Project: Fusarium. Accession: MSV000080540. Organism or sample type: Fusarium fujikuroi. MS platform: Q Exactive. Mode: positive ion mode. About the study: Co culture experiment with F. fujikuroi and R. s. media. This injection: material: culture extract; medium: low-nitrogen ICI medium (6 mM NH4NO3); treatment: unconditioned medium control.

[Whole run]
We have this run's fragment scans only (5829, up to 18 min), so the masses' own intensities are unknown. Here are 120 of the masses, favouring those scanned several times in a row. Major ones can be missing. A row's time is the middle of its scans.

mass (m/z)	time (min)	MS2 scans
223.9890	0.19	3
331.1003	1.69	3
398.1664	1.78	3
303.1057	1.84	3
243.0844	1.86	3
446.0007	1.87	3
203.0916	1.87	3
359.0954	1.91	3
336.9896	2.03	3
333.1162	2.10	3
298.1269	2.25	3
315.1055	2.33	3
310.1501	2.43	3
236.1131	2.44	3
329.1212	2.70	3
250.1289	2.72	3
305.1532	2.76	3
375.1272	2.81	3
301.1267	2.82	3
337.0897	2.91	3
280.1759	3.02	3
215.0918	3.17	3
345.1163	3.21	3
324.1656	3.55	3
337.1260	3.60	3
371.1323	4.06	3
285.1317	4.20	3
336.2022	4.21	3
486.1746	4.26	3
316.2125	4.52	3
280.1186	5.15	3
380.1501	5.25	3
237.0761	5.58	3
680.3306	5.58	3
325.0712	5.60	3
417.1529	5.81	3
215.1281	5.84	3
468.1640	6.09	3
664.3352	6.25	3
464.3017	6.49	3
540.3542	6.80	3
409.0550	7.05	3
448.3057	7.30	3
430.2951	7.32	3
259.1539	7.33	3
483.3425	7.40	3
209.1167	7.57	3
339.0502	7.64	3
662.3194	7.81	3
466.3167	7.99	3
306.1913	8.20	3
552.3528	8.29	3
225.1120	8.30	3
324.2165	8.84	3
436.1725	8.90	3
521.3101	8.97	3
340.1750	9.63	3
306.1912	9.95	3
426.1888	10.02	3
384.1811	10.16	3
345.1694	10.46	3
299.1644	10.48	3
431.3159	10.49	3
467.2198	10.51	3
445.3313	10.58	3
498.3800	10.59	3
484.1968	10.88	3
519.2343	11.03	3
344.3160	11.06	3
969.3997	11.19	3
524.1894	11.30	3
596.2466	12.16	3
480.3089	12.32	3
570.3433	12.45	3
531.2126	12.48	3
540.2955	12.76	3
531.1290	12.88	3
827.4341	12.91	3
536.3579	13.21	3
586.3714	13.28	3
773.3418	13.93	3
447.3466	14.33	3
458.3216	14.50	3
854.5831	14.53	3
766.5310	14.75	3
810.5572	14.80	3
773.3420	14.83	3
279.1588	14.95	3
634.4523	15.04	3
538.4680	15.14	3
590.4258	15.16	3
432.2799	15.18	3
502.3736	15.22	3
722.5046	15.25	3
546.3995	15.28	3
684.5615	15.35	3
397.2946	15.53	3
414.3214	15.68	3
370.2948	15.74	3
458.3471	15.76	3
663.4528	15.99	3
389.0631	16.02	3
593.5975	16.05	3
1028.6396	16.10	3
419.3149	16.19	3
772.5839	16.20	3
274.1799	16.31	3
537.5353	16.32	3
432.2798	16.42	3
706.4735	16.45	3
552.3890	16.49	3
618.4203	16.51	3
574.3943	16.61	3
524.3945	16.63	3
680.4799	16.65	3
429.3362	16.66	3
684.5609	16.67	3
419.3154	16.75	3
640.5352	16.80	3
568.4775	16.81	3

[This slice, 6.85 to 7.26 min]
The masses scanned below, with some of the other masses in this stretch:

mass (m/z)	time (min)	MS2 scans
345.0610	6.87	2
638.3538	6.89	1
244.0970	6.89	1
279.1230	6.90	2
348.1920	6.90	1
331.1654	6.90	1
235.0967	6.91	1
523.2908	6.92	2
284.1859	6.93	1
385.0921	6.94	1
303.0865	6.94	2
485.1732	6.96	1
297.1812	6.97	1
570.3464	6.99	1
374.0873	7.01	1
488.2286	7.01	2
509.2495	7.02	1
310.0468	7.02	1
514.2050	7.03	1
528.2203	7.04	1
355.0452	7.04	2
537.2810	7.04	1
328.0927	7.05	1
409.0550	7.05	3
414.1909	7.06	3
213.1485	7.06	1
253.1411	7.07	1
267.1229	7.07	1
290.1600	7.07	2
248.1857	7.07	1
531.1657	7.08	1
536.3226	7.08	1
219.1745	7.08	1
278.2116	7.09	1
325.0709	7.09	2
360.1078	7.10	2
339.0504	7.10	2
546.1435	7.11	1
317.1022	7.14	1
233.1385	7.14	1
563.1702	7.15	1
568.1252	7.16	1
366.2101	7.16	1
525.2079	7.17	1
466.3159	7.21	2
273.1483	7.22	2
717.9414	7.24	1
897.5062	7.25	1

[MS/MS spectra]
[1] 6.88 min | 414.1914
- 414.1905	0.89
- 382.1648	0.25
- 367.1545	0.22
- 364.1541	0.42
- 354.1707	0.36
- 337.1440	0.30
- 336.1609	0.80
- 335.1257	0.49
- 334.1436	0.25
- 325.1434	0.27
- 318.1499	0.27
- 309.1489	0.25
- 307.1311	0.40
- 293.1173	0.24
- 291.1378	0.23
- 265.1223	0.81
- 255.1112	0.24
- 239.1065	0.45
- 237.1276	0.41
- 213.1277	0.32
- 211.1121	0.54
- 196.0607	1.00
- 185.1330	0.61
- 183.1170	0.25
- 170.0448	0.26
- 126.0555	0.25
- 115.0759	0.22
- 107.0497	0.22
The ion is C23H28NO6+.
Structure candidates for C23H29NO7 [M+H-H2O]+, most likely first:
  Fusarin F, CC=C(C=C(C)C=C(C)C=CC=C(C)C(=O)C1(O)C(=O)NC2(CCO)OC21)C(=O)OC (10%)
  not listed (90%)
Fragment ions:
  414.1905 = C23H28NO6+ precursor
  382.1648 = C22H24NO5+ loss of CH4O
  367.1545 = C22H23O5+ loss of CH5NO
  364.1541 = C22H22NO4+
  354.1707 = C21H24NO4+ loss of C2H4O2
  337.1440 = C21H21O4+ loss of C2H7NO2
  336.1609 = C21H22NO3+ loss of C2H6O3
  334.1436 = C21H20NO3+
  325.1434 = C20H21O4+ loss of C3H7NO2
  318.1499 = C21H20NO2+
  309.1489 = C20H21O3+
  293.1173 = C19H17O3+
  291.1378 = C20H19O2+
  265.1223 = C18H17O2+
  255.1112 = C12H17NO5+•
  239.1065 = C16H15O2+
  237.1276 = C17H17O+
  213.1277 = C15H17O+
  211.1121 = C15H15O+
  196.0607 = C9H10NO4+
  185.1330 = C14H17+
  183.1170 = C14H15+
  170.0448 = C7H8NO4+
  126.0555 = C6H8NO2+
  115.0759 = C6H11O2+
  107.0497 = C7H7O+

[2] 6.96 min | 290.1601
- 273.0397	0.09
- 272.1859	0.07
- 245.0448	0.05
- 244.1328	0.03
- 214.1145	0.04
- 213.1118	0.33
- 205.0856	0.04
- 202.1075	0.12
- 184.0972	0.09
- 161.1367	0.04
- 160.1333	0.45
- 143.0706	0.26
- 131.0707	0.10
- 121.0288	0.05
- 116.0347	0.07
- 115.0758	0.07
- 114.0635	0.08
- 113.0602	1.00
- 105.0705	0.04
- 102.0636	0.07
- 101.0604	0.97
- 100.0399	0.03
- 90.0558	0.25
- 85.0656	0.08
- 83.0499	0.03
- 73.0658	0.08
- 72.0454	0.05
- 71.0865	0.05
Ion formula probably C13H24NO6+.
Fragment ions:
  213.1118 = C11H17O4+ loss of C2H7NO2
  202.1075 = C9H16NO4+ loss of C4H8O2
  184.0972 = C9H14NO3+
  160.1333 = C8H18NO2+
  143.0706 = C7H11O3+
  131.0707 = C6H11O3+
  121.0288 = C7H5O2+
  115.0758 = C6H11O2+
  113.0602 = C6H9O2+
  105.0705 = C8H9+
  101.0604 = C5H9O2+
  85.0656 = C5H9O+
  73.0658 = C4H9O+
  71.0865 = C5H11+

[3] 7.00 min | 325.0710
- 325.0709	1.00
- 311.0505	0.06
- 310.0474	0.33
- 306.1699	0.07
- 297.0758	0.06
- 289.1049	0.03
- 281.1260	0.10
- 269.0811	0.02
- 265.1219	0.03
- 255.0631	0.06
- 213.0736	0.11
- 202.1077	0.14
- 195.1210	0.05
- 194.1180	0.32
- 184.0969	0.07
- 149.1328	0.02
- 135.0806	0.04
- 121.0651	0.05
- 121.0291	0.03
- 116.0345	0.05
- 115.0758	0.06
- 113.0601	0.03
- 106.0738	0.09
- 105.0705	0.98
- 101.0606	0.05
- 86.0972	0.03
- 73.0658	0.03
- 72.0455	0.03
Ion formula probably C18H13O6+. This ion alone may not settle the call.

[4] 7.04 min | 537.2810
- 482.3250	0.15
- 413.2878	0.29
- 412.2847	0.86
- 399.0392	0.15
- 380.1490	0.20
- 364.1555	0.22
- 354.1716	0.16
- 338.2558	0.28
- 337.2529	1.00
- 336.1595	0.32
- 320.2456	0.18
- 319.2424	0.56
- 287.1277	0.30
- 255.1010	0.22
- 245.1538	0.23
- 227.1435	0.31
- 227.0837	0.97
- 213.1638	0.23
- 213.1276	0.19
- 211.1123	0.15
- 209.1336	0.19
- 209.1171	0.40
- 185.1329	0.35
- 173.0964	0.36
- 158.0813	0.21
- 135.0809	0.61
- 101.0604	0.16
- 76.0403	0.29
Small ions: 135.0809 C9H11O+, 101.0604 C5H9O2+, 76.0403 C2H6NO2+.

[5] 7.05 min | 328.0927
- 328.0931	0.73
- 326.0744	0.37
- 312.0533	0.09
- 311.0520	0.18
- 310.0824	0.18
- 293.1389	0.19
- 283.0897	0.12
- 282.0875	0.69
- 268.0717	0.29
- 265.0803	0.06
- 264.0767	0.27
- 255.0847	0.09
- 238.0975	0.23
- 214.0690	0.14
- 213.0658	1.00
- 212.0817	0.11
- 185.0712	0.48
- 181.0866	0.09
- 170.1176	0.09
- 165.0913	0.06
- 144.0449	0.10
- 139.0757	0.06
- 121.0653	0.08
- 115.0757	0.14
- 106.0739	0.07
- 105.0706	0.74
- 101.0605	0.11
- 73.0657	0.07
C16H14N3O5+; most likely C16H13N3O5 as [M+H]+. No structure assigned.
Fragment ions:
  328.0931 = C16H14N3O5+ precursor
  310.0824 = C16H12N3O4+ loss of H2O
  282.0875 = C15H12N3O3+ loss of CH2O2
  268.0717 = C14H10N3O3+ loss of C2H4O2
  264.0767 = C15H10N3O2+ loss of CH2O2 + H2O
  238.0975 = C14H12N3O+ loss of C2H2O4
  213.0658 = C12H9N2O2+
  212.0817 = C12H10N3O+
  185.0712 = C11H9N2O+
  144.0449 = C9H6NO+
  121.0653 = C8H9O+
  105.0706 = C8H9+

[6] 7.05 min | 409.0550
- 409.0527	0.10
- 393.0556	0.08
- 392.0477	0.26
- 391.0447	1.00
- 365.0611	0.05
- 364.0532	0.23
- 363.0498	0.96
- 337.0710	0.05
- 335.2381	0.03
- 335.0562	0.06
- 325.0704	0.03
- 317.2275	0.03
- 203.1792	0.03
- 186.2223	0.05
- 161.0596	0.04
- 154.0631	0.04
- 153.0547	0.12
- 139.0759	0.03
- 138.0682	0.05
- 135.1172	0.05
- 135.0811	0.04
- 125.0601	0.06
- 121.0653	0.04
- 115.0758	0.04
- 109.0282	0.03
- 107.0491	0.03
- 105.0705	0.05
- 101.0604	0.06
C21H13O9+; most likely C21H12O9 as [M+H]+. No structure assigned.
Fragment ions:
  409.0527 = C21H13O9+ precursor
  391.0447 = C21H11O8+ loss of H2O
  363.0498 = C20H11O7+ loss of CH2O2
  337.0710 = C19H13O6+ loss of C2O3
  335.0562 = C19H11O6+ loss of C2H2O3

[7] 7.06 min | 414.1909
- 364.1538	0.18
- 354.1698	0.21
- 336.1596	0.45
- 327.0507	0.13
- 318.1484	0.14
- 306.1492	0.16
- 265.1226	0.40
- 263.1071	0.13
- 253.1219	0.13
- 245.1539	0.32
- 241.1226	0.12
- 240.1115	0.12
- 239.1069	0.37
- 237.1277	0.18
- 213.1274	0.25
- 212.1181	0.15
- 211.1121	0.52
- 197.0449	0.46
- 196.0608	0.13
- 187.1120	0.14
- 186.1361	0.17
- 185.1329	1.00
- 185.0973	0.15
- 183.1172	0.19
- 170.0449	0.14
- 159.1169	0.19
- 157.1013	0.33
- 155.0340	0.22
The ion is C23H28NO6+.
Structure candidates for C23H29NO7 [M+H-H2O]+, most likely first:
  Fusarin F, CC=C(C=C(C)C=C(C)C=CC=C(C)C(=O)C1(O)C(=O)NC2(CCO)OC21)C(=O)OC (10%)
  not listed (90%)
Fragment ions:
  364.1538 = C22H22NO4+
  354.1698 = C21H24NO4+ loss of C2H4O2
  336.1596 = C21H22NO3+ loss of C2H6O3
  318.1484 = C21H20NO2+
  306.1492 = C20H20NO2+
  265.1226 = C18H17O2+
  263.1071 = C18H15O2+
  253.1219 = C17H17O2+
  245.1539 = C16H21O2+
  241.1226 = C16H17O2+
  239.1069 = C16H15O2+
  237.1277 = C17H17O+
  213.1274 = C15H17O+
  211.1121 = C15H15O+
  197.0449 = C9H9O5+
  196.0608 = C9H10NO4+
  187.1120 = C13H15O+
  185.1329 = C14H17+
  185.0973 = C13H13O+
  183.1172 = C14H15+
  170.0449 = C7H8NO4+
  159.1169 = C12H15+
  157.1013 = C12H13+
  155.0340 = C7H7O4+

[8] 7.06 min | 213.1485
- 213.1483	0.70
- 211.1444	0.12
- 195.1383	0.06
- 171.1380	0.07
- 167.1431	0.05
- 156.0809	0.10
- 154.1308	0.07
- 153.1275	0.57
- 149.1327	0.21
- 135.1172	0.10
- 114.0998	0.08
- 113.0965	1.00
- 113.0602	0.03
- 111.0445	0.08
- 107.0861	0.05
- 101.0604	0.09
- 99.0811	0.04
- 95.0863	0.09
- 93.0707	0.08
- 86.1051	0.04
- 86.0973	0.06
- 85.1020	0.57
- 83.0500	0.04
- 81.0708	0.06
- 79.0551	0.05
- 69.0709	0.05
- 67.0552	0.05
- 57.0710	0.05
The ion is C12H21O3+.
Fragment ions:
  195.1383 = C12H19O2+ loss of H2O
  171.1380 = C10H19O2+ loss of C2H2O
  167.1431 = C11H19O+ loss of CH2O2
  153.1275 = C10H17O+ loss of C2H4O2
  149.1327 = C11H17+ loss of CH2O2 + H2O
  135.1172 = C10H15+ loss of C2H6O3
  113.0965 = C7H13O+
  111.0445 = C6H7O2+
  107.0861 = C8H11+
  101.0604 = C5H9O2+
  95.0863 = C7H11+
  93.0707 = C7H9+
  85.1020 = C6H13+
  81.0708 = C6H9+
  79.0551 = C6H7+
  69.0709 = C5H9+
  67.0552 = C5H7+
  57.0710 = C4H9+

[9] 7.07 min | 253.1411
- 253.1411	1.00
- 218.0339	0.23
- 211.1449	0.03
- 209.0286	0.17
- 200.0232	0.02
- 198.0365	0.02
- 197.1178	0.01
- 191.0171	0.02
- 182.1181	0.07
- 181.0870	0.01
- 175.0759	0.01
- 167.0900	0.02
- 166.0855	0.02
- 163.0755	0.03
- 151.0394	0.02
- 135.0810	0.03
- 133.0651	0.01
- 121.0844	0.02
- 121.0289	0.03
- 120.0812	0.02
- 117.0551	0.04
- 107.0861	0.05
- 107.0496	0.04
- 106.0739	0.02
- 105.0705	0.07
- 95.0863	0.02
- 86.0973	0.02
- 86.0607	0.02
Ion formula probably C12H22NaO4+. This ion alone may not settle the call.

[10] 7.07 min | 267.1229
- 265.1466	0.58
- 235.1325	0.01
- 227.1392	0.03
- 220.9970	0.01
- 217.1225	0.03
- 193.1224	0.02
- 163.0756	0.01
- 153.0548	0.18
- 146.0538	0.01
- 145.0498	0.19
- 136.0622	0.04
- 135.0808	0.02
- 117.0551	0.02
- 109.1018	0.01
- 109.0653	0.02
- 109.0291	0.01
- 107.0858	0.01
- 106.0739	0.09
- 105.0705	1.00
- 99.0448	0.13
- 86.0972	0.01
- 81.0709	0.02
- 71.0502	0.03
C14H19O5+; most likely C14H18O5 as [M+H]+. No structure assigned.
Fragment ions:
  153.0548 = C8H9O3+
  145.0498 = C6H9O4+
  105.0705 = C8H9+
  99.0448 = C5H7O2+

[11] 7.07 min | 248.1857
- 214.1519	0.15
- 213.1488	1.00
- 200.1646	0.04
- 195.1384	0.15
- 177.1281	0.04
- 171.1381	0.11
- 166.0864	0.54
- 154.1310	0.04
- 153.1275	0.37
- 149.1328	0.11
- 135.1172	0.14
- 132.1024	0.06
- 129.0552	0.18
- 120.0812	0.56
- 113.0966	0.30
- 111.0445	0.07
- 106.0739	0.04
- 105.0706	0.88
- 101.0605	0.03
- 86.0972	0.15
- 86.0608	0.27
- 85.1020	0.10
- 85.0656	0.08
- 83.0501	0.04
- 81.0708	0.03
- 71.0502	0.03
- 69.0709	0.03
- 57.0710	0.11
Ion formula probably C12H26NO4+.
Fragment ions:
  213.1488 = C12H21O3+ loss of H2O + NH3
  200.1646 = C11H22NO2+ loss of CH4O2
  195.1384 = C12H19O2+ loss of 2 H2O + NH3
  171.1381 = C10H19O2+ loss of C2H7NO2
  153.1275 = C10H17O+
  149.1328 = C11H17+
  135.1172 = C10H15+
  132.1024 = C6H14NO2+
  129.0552 = C6H9O3+
  120.0812 = C8H10N+
  113.0966 = C7H13O+
  111.0445 = C6H7O2+
  105.0706 = C8H9+
  86.0972 = C5H12N+
  86.0608 = C4H8NO+
  85.1020 = C6H13+
  85.0656 = C5H9O+
  83.0501 = C5H7O+
  57.0710 = C4H9+

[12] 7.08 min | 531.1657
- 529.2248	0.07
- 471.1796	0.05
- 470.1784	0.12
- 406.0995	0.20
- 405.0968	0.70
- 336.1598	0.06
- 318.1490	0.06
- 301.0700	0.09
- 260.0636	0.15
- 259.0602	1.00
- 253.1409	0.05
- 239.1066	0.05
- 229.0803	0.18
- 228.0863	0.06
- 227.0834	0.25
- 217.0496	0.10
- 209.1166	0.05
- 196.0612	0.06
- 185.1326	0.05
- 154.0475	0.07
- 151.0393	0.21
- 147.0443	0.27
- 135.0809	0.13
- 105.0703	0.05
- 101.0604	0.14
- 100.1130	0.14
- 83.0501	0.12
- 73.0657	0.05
Small ions: 135.0809 C9H11O+, 101.0604 C5H9O2+, 100.1130 C6H14N+, 83.0501 C5H7O+.

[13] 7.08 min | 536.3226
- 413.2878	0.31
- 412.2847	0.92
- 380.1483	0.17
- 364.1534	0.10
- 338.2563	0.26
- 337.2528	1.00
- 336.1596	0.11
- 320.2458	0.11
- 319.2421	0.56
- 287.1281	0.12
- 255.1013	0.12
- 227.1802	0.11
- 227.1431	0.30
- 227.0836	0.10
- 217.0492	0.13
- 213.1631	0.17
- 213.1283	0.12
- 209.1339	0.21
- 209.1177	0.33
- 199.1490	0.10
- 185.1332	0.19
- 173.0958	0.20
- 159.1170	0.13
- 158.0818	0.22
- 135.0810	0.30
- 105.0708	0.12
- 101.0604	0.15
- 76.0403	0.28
Small ions: 159.1170 C12H15+, 158.0818 C7H12NO3+, 135.0810 C9H11O+, 105.0708 C8H9+, 101.0604 C5H9O2+, 76.0403 C2H6NO2+.

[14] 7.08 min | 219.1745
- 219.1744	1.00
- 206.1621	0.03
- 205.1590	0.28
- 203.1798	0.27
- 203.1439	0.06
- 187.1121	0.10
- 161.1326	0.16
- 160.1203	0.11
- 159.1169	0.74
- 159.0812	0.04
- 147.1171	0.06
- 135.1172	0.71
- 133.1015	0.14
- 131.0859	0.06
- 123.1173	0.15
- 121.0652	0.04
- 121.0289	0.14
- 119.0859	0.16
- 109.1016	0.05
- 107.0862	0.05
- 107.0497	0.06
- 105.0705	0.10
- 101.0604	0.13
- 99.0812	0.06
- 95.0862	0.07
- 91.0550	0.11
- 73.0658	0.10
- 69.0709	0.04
Ion formula probably C15H23O+.
Fragment ions:
  219.1744 = C15H23O+ precursor
  205.1590 = C14H21O+ loss of CH2
  203.1439 = C14H19O+ loss of CH4
  161.1326 = C12H17+ loss of C3H6O
  159.1169 = C12H15+ loss of C3H8O
  147.1171 = C11H15+ loss of C4H8O
  135.1172 = C10H15+ loss of C5H8O
  133.1015 = C10H13+ loss of C5H10O
  131.0859 = C10H11+ loss of C5H12O
  123.1173 = C9H15+ loss of C6H8O
  121.0652 = C8H9O+ loss of C7H14
  119.0859 = C9H11+
  109.1016 = C8H13+
  107.0862 = C8H11+
  107.0497 = C7H7O+
  105.0705 = C8H9+
  99.0812 = C6H11O+
  95.0862 = C7H11+
  91.0550 = C7H7+
  73.0658 = C4H9O+
  69.0709 = C5H9+

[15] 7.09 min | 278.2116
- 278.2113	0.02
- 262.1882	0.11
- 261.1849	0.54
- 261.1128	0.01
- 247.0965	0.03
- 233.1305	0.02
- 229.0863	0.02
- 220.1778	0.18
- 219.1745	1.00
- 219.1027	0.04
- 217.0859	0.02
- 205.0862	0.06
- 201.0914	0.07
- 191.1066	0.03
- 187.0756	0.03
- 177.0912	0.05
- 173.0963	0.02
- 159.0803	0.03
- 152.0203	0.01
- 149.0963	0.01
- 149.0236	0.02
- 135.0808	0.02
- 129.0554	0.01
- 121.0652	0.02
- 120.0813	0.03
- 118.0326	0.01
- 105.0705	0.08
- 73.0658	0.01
Ion formula probably C17H28NO2+.
Fragment ions:
  278.2113 = C17H28NO2+ precursor
  261.1849 = C17H25O2+ loss of NH3
  219.1745 = C15H23O+ loss of C2H5NO
  177.0912 = C11H13O2+
  105.0705 = C8H9+

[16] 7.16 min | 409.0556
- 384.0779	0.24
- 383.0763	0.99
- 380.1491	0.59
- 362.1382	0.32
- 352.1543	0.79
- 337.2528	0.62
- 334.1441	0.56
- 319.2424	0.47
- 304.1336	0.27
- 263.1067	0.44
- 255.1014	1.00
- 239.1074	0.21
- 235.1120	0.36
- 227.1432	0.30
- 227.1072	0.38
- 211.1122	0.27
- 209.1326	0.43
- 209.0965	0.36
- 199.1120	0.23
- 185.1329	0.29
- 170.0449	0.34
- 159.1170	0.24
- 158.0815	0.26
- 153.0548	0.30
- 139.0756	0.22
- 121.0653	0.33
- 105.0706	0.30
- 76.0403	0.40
Small ions: 159.1170 C12H15+, 121.0653 C8H9O+, 105.0706 C8H9+, 76.0403 C2H6NO2+.

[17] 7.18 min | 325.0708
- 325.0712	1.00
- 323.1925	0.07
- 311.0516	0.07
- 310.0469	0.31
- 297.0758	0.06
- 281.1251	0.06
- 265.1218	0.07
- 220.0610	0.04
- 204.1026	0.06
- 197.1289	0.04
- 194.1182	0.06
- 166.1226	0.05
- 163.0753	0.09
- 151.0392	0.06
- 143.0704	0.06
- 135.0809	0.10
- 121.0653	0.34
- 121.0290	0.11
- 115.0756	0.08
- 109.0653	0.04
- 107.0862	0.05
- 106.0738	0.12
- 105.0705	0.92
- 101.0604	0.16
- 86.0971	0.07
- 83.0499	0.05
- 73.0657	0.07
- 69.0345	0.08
Ion formula probably C18H13O6+. This ion alone may not settle the call.

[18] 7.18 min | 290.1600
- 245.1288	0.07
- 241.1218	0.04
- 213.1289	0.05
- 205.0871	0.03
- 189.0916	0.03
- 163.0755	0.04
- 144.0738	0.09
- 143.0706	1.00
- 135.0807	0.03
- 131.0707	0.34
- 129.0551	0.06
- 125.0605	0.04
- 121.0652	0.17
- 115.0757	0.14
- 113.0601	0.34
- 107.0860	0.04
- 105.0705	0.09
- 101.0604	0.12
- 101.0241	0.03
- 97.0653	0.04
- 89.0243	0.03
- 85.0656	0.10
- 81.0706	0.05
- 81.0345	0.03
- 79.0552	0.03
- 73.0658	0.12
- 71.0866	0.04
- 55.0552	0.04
C13H24NO6+; most likely C13H20O6 as [M+NH4]+. No structure assigned.
Fragment ions:
  163.0755 = C10H11O2+
  143.0706 = C7H11O3+
  131.0707 = C6H11O3+
  129.0551 = C6H9O3+
  121.0652 = C8H9O+
  115.0757 = C6H11O2+
  113.0601 = C6H9O2+
  107.0860 = C8H11+
  105.0705 = C8H9+
  101.0604 = C5H9O2+
  85.0656 = C5H9O+
  81.0706 = C6H9+
  73.0658 = C4H9O+

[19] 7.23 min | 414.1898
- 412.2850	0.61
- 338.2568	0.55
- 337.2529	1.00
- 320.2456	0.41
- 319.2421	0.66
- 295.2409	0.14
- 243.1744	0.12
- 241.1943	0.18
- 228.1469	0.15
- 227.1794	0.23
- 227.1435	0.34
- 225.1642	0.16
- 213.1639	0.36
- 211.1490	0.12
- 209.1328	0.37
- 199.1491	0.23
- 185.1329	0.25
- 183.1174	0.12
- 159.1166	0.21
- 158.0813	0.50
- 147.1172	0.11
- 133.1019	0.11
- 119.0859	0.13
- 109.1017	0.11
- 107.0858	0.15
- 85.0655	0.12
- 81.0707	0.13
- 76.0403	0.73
C23H28NO6+; most likely C23H27NO6 as [M+H]+. No structure assigned. A better scan would help confirm this.
Fragment ions:
  243.1744 = C17H23O+
  227.1794 = C17H23+
  227.1435 = C16H19O+
  225.1642 = C17H21+
  213.1639 = C16H21+
  211.1490 = C16H19+
  209.1328 = C16H17+
  199.1491 = C15H19+
  185.1329 = C14H17+
  183.1174 = C14H15+
  159.1166 = C12H15+
  158.0813 = C7H12NO3+
  147.1172 = C11H15+
  133.1019 = C10H13+
  119.0859 = C9H11+
  109.1017 = C8H13+
  107.0858 = C8H11+
  85.0655 = C5H9O+
  81.0707 = C6H9+
  76.0403 = C2H6NO2+

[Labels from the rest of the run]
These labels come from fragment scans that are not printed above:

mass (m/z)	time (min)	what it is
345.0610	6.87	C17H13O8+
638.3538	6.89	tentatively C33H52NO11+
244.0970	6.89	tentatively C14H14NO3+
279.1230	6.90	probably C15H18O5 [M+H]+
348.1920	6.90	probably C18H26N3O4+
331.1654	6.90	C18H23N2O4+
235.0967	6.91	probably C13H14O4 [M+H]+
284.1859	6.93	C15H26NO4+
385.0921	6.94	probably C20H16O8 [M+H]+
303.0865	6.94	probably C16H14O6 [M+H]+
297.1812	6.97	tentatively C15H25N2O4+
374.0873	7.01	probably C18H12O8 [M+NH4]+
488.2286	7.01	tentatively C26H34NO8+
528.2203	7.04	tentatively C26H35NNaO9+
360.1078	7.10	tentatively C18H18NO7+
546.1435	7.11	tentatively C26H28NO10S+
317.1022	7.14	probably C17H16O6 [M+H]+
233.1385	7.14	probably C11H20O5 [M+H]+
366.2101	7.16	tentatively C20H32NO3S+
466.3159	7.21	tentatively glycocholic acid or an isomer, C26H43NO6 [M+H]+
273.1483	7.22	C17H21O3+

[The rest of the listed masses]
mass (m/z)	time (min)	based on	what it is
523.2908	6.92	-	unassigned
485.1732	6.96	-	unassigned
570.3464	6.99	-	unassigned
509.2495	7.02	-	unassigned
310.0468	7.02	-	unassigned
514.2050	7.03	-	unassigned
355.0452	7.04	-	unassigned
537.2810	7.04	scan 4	unassigned
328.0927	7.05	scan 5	probably C16H13N3O5 [M+H]+
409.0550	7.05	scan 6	probably C21H12O9 [M+H]+
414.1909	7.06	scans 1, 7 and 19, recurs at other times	probably C23H27NO6 [M+H]+ (perhaps background, or a peak's tail)
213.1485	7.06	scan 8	C12H21O3+
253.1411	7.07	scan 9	tentatively C12H22NaO4+
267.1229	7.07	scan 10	probably C14H18O5 [M+H]+
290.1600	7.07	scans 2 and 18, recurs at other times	probably C13H20O6 [M+NH4]+ (perhaps background, or a peak's tail)
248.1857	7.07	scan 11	tentatively C12H26NO4+
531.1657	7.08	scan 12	unassigned
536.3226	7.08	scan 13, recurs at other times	unassigned (perhaps background, or a peak's tail)
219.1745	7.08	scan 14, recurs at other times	tentatively C15H23O+ (perhaps background, or a peak's tail)
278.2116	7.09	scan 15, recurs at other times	tentatively C17H28NO2+ (perhaps background, or a peak's tail)
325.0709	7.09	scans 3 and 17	tentatively C18H13O6+
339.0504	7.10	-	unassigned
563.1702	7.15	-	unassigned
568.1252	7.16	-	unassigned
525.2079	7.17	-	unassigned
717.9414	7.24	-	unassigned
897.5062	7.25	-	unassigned